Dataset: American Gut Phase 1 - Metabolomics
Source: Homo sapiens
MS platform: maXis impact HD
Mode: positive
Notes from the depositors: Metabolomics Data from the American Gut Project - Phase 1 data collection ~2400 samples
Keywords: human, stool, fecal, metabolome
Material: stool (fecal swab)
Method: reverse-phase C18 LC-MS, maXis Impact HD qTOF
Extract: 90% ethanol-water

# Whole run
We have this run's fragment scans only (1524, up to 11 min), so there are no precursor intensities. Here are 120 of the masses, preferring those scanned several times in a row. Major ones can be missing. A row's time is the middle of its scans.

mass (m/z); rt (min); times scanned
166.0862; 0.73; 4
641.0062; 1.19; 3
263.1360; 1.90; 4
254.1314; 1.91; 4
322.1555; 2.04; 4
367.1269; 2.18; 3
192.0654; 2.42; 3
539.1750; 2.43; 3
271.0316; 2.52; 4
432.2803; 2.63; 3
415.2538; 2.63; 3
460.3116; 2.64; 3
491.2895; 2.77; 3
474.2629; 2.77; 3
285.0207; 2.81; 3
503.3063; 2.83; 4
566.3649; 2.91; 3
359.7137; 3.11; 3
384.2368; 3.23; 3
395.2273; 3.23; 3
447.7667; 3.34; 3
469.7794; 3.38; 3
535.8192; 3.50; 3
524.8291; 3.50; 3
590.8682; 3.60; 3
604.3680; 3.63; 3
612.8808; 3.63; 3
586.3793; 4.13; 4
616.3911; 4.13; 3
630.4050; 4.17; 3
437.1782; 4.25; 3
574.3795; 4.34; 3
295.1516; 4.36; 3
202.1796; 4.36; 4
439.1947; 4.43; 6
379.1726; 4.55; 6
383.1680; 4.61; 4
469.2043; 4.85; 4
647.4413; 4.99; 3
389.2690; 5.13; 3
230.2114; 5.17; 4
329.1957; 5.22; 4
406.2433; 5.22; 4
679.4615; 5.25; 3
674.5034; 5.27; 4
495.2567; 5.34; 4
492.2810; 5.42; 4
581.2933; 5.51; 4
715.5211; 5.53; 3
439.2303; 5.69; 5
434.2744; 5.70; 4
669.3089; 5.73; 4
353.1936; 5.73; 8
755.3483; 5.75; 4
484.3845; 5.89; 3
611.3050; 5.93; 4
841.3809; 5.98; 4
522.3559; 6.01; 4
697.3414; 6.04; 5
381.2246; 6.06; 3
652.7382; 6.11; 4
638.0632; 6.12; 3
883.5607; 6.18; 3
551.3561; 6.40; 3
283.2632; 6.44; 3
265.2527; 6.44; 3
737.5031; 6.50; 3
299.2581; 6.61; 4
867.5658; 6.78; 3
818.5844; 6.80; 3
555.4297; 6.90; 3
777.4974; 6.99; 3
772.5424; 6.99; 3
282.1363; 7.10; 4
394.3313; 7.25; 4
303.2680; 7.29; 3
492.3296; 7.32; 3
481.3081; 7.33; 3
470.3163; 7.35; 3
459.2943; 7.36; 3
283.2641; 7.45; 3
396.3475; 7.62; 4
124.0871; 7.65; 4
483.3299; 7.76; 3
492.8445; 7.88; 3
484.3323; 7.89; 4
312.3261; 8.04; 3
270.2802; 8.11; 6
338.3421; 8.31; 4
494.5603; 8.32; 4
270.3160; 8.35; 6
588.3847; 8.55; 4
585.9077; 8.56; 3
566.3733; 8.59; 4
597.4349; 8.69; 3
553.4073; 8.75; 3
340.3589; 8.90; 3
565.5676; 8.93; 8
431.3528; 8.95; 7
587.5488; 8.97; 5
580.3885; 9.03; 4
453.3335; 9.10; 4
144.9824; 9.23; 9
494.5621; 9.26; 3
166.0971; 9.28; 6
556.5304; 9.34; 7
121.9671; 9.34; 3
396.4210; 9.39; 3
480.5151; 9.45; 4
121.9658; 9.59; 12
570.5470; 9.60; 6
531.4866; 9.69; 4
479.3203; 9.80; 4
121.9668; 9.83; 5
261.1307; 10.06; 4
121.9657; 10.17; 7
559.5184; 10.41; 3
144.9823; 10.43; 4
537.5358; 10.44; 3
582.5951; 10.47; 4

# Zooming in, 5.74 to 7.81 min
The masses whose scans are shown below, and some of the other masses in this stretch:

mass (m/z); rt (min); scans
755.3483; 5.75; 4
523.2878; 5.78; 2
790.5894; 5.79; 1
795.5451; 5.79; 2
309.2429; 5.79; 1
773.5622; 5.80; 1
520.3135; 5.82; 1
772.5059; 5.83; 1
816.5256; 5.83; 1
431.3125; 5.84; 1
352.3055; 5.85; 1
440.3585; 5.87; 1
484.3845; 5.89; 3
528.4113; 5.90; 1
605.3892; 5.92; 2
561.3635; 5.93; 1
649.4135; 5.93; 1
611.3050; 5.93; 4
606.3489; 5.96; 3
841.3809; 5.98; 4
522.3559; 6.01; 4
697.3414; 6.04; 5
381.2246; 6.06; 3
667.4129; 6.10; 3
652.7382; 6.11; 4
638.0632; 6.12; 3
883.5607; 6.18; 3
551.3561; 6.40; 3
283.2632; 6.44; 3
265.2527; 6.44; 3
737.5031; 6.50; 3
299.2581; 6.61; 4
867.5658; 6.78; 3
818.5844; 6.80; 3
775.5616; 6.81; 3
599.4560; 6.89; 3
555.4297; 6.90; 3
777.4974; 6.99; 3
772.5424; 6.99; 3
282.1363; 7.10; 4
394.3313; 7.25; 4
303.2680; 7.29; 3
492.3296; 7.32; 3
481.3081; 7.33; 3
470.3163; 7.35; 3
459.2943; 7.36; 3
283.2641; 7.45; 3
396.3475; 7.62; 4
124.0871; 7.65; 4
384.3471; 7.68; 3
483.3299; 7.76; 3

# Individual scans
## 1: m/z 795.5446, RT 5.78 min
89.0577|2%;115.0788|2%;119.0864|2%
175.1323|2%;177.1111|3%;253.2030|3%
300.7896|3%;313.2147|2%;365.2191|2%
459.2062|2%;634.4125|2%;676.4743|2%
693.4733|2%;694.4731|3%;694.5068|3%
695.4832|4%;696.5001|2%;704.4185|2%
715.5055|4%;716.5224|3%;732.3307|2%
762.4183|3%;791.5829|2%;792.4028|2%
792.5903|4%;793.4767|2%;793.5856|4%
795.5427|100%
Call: Ion formula probably C39H80NaO14+. This ion alone may not settle the call.

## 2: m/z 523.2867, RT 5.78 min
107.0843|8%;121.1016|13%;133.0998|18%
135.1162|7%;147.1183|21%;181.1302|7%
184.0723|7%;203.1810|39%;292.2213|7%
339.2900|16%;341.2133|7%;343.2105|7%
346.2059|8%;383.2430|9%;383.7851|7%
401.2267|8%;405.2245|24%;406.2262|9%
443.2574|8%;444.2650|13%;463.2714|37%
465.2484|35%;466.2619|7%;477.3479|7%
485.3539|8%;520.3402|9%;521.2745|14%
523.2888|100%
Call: Ion formula probably C26H44NaO9+. This scan alone may not settle the call.

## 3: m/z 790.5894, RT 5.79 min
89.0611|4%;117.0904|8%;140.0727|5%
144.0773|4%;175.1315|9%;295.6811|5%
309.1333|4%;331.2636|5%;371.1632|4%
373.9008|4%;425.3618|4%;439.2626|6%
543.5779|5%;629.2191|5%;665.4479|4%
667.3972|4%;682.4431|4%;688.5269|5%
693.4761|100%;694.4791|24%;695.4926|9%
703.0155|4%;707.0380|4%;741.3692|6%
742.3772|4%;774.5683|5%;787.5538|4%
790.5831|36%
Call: Ion formula probably C39H84NO14+. This ion alone may not settle the call. Some main peaks are unassigned, so the spectrum may be mixed.

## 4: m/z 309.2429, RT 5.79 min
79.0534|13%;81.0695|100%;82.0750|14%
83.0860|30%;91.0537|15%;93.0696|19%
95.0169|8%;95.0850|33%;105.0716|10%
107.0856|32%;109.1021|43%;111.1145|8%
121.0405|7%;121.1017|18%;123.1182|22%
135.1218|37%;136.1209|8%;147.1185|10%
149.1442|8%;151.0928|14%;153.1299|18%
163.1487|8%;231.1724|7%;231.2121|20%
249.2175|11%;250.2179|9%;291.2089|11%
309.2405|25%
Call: Composition C19H33O3+; not identified further. This scan alone may not settle the call.
Peak assignments: m/z 79.0534 C6H7+ | m/z 81.0695 C6H9+ | m/z 83.0860 C6H11+ | m/z 91.0537 C7H7+ | m/z 93.0696 C7H9+ | m/z 95.0850 C7H11+ | m/z 107.0856 C8H11+ | m/z 121.1017 C9H13+ | m/z 163.1487 C12H19+ | m/z 309.2405 C19H33O3+ (precursor)

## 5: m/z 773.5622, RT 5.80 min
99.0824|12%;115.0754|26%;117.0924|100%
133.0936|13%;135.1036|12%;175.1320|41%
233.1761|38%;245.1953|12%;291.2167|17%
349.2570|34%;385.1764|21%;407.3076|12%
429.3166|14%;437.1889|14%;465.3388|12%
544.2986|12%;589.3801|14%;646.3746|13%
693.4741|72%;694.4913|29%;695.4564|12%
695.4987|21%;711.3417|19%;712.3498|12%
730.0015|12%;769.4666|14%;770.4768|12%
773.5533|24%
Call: Ion formula probably C39H81O14+.

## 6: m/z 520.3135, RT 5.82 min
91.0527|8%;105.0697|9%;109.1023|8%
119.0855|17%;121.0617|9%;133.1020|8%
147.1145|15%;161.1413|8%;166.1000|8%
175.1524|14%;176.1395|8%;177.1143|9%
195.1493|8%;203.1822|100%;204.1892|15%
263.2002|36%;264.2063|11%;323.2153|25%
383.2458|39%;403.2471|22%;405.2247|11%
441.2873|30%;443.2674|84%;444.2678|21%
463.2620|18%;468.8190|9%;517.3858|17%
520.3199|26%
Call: Composition C25H46NO10+; not identified further. This scan alone may not settle the call.

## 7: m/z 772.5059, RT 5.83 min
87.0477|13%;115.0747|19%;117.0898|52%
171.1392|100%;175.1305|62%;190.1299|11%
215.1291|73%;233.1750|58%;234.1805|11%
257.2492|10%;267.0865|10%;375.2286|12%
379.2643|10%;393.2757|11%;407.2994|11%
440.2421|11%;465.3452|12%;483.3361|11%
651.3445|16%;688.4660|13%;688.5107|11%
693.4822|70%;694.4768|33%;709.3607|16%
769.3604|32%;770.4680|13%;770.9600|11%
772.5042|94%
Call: Ion formula probably C37H74NO15+. This scan alone may not settle the call.

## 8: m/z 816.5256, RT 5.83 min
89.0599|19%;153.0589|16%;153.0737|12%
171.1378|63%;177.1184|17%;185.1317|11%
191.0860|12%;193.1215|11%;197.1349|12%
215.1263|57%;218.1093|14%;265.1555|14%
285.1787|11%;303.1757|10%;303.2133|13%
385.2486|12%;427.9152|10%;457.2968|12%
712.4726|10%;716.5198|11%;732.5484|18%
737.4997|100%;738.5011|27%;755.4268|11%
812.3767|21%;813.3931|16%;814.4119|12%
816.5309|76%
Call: By mass alone: 89.0599 C4H9O2+. Possible markers: 89.0599 (polyethylene glycol unit).

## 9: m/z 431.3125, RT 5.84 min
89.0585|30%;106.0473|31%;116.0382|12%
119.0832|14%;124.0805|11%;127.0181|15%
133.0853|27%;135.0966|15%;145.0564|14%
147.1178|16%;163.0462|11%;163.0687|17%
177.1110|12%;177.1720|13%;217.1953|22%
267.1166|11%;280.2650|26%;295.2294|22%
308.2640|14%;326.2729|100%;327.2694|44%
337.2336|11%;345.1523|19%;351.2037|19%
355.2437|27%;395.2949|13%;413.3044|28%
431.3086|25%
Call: By mass alone: 89.0585 C4H9O2+. Possible markers: 89.0585 (polyethylene glycol unit).

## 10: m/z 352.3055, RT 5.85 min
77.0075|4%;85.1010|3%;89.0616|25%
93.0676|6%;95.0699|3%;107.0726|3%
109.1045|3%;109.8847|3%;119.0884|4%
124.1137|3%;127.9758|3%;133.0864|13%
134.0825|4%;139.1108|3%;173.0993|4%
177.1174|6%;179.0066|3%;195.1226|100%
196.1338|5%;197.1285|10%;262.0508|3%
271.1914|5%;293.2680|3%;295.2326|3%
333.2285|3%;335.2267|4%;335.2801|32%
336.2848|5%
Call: Ion formula probably C18H42NO5+. This scan alone may not settle the call.
Possible structures for C18H38O5 [M+NH4]+ (probability): 2-[2-[2-(2-decoxyethoxy)ethoxy]ethoxy]ethanol, CCCCCCCCCCOCCOCCOCCOCCO, p=39% | something else, p=61%
Peak assignments: m/z 195.1226 C8H19O5+ | m/z 335.2801 C18H39O5+

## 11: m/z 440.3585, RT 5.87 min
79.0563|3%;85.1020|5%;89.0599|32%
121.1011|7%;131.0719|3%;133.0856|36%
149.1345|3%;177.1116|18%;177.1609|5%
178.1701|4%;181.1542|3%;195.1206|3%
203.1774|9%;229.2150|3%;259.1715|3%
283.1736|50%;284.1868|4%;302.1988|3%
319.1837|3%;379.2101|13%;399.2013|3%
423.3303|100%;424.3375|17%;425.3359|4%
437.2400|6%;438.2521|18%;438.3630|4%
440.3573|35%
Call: Tentatively CCCCCCCCCCOCCOCCOCCOCCOCCOCCO or a related isomer (C22H46O7, [M+NH4]+). Class: Organooxygen compounds.
Peak assignments: m/z 85.1020 C6H13+ | m/z 89.0599 C4H9O2+ | m/z 121.1011 C9H13+ | m/z 133.0856 C6H13O3+ | m/z 177.1116 C8H17O4+ | m/z 283.1736 C12H27O7+ | m/z 423.3303 C22H47O7+ | m/z 440.3573 C22H50NO7+ (precursor)

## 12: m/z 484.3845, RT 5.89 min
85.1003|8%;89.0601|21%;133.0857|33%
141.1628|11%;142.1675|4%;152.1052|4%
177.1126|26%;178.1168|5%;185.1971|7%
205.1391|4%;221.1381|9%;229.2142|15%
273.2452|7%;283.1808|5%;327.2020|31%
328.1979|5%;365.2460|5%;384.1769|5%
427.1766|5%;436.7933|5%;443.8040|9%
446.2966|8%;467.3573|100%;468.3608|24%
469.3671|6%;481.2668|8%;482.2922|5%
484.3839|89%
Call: Tentatively CCCCCCCCCCOCCOCCOCCOCCOCCOCCOCCO or a related isomer (C24H50O8, [M+NH4]+). Class: Organooxygen compounds.
Peak assignments: m/z 85.1003 C6H13+ | m/z 89.0601 C4H9O2+ | m/z 133.0857 C6H13O3+ | m/z 141.1628 C10H21+ | m/z 177.1126 C8H17O4+ | m/z 221.1381 C10H21O5+ | m/z 327.2020 C14H31O8+ | m/z 328.1979 C13H30NO8+ | m/z 467.3573 C24H51O8+ | m/z 484.3839 C24H54NO8+ (precursor)

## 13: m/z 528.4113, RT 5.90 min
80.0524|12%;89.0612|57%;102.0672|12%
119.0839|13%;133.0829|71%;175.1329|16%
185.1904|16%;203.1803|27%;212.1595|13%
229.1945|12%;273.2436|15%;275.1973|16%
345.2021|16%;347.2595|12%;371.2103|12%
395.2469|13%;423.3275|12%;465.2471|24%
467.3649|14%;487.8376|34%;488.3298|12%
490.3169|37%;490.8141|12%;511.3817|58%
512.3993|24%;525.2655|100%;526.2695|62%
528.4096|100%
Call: Ion formula probably C26H58NO9+. Some main peaks are unassigned, so the spectrum may be mixed.

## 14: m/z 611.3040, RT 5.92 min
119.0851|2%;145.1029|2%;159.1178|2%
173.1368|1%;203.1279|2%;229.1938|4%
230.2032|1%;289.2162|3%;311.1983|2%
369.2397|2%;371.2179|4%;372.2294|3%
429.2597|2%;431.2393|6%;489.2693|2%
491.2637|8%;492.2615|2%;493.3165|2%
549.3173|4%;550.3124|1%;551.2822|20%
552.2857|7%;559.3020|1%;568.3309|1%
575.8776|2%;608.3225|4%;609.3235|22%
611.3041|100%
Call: Ion formula probably C29H48NaO12+. This scan alone may not settle the call.
Peak assignments: m/z 119.0851 C9H11+ | m/z 203.1279 C10H19O4+ | m/z 229.1938 C17H25+ | m/z 289.2162 C19H29O2+ | m/z 369.2397 C22H34NaO3+ | m/z 371.2179 C21H32NaO4+ | m/z 429.2597 C24H38NaO5+ | m/z 431.2393 C23H36NaO6+ | m/z 489.2693 C24H41O10+ | m/z 491.2637 C27H39O8+ | m/z 493.3165 C28H45O7+ | m/z 551.2822 C27H44NaO10+ | m/z 611.3041 C29H48NaO12+ (precursor)

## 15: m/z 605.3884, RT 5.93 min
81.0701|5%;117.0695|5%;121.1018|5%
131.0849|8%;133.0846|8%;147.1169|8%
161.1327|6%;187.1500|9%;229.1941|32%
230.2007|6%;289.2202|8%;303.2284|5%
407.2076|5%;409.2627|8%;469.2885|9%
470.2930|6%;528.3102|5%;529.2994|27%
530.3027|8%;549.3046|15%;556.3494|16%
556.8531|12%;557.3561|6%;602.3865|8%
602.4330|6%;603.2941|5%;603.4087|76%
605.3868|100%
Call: Composition C29H58NaO11+; not identified further. This ion alone may not settle the call.

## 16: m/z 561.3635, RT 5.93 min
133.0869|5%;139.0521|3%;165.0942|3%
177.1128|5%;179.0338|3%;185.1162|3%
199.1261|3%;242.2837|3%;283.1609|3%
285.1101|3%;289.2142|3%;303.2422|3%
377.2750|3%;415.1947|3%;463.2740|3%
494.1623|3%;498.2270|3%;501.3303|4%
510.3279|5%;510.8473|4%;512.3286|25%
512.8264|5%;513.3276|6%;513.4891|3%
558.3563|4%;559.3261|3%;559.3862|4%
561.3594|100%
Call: Ion formula probably C27H54NaO10+. This ion alone may not settle the call.

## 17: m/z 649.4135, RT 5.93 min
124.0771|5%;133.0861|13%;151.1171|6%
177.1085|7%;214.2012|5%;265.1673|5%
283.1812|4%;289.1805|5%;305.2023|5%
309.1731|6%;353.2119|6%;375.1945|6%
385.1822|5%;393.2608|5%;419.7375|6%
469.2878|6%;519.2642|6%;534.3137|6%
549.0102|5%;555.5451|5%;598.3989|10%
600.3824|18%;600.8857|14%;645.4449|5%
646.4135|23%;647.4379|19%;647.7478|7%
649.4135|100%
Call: Composition C31H62NaO12+; not identified further. This ion alone may not settle the call.

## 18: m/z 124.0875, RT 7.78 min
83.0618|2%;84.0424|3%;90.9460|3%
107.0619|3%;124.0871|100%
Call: Composition C6H10N3+; not identified further. This scan alone may not settle the call.

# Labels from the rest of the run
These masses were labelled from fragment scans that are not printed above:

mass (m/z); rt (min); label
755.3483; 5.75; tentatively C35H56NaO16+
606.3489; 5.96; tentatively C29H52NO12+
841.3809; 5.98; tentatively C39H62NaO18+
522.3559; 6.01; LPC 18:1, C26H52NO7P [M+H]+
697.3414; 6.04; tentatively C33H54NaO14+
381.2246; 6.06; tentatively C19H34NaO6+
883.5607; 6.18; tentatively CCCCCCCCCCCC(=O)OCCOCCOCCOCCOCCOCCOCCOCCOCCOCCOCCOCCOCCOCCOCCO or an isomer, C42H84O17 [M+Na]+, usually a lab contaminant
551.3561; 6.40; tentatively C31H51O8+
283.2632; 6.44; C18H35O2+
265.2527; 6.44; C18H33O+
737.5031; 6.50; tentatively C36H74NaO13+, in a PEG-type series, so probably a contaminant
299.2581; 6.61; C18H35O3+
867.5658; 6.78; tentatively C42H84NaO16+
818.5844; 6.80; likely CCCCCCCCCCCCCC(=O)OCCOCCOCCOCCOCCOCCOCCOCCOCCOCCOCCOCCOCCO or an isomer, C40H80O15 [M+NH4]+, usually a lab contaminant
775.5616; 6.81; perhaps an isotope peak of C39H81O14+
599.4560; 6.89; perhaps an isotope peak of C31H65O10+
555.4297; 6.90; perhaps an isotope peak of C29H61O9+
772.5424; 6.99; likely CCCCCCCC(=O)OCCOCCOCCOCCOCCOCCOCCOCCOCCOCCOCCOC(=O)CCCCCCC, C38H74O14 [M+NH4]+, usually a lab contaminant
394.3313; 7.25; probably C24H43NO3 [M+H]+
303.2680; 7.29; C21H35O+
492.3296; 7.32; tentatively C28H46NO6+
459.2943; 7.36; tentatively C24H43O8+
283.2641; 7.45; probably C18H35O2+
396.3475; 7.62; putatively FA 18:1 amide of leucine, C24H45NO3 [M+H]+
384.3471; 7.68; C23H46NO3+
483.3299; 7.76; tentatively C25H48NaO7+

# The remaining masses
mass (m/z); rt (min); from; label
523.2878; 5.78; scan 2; tentatively C26H44NaO9+
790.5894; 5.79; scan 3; tentatively C39H84NO14+ (the spectrum may be mixed)
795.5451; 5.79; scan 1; tentatively C39H80NaO14+
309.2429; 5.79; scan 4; probably C19H33O3+
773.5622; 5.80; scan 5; tentatively C39H81O14+
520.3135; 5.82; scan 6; probably C25H46NO10+
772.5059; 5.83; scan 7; tentatively C37H74NO15+
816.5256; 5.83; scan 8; unlabelled
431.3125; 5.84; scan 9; unlabelled
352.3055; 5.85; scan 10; tentatively C18H42NO5+
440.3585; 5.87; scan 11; tentatively CCCCCCCCCCOCCOCCOCCOCCOCCOCCO or an isomer, C22H46O7 [M+NH4]+, usually a lab contaminant
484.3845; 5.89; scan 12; tentatively CCCCCCCCCCOCCOCCOCCOCCOCCOCCOCCO or an isomer, C24H50O8 [M+NH4]+, usually a lab contaminant
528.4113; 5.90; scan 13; tentatively C26H58NO9+ (the spectrum may be mixed)
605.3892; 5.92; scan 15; probably C29H58NaO11+, in a PEG-type series, so probably a contaminant
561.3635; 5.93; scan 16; tentatively C27H54NaO10+, in a PEG-type series, so probably a contaminant
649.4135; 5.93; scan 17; probably C31H62NaO12+, in a PEG-type series, so probably a contaminant
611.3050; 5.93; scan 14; tentatively C29H48NaO12+
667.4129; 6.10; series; likely an ethoxylated polymer, one of a series with steps of C2H4O
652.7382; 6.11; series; likely an ethoxylated polymer, one of a series with steps of C2H4O
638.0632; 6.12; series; likely an ethoxylated polymer, one of a series with steps of C2H4O
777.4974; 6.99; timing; probably [M+Na]+ of the molecule that gives 772.5424 (C38H74O14), usually a lab contaminant
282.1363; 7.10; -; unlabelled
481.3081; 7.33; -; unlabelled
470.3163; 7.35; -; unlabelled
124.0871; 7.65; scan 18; probably C6H10N3+

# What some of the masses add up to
- At 6.99 min, 2 masses probably come from one molecule, likely CCCCCCCC(=O)OCCOCCOCCOCCOCCOCCOCCOCCOCCOCCOCCOC(=O)CCCCCCC (C38H74O14), usually a lab contaminant: 772.5424 [M+NH4]+ and 777.4974 [M+Na]+.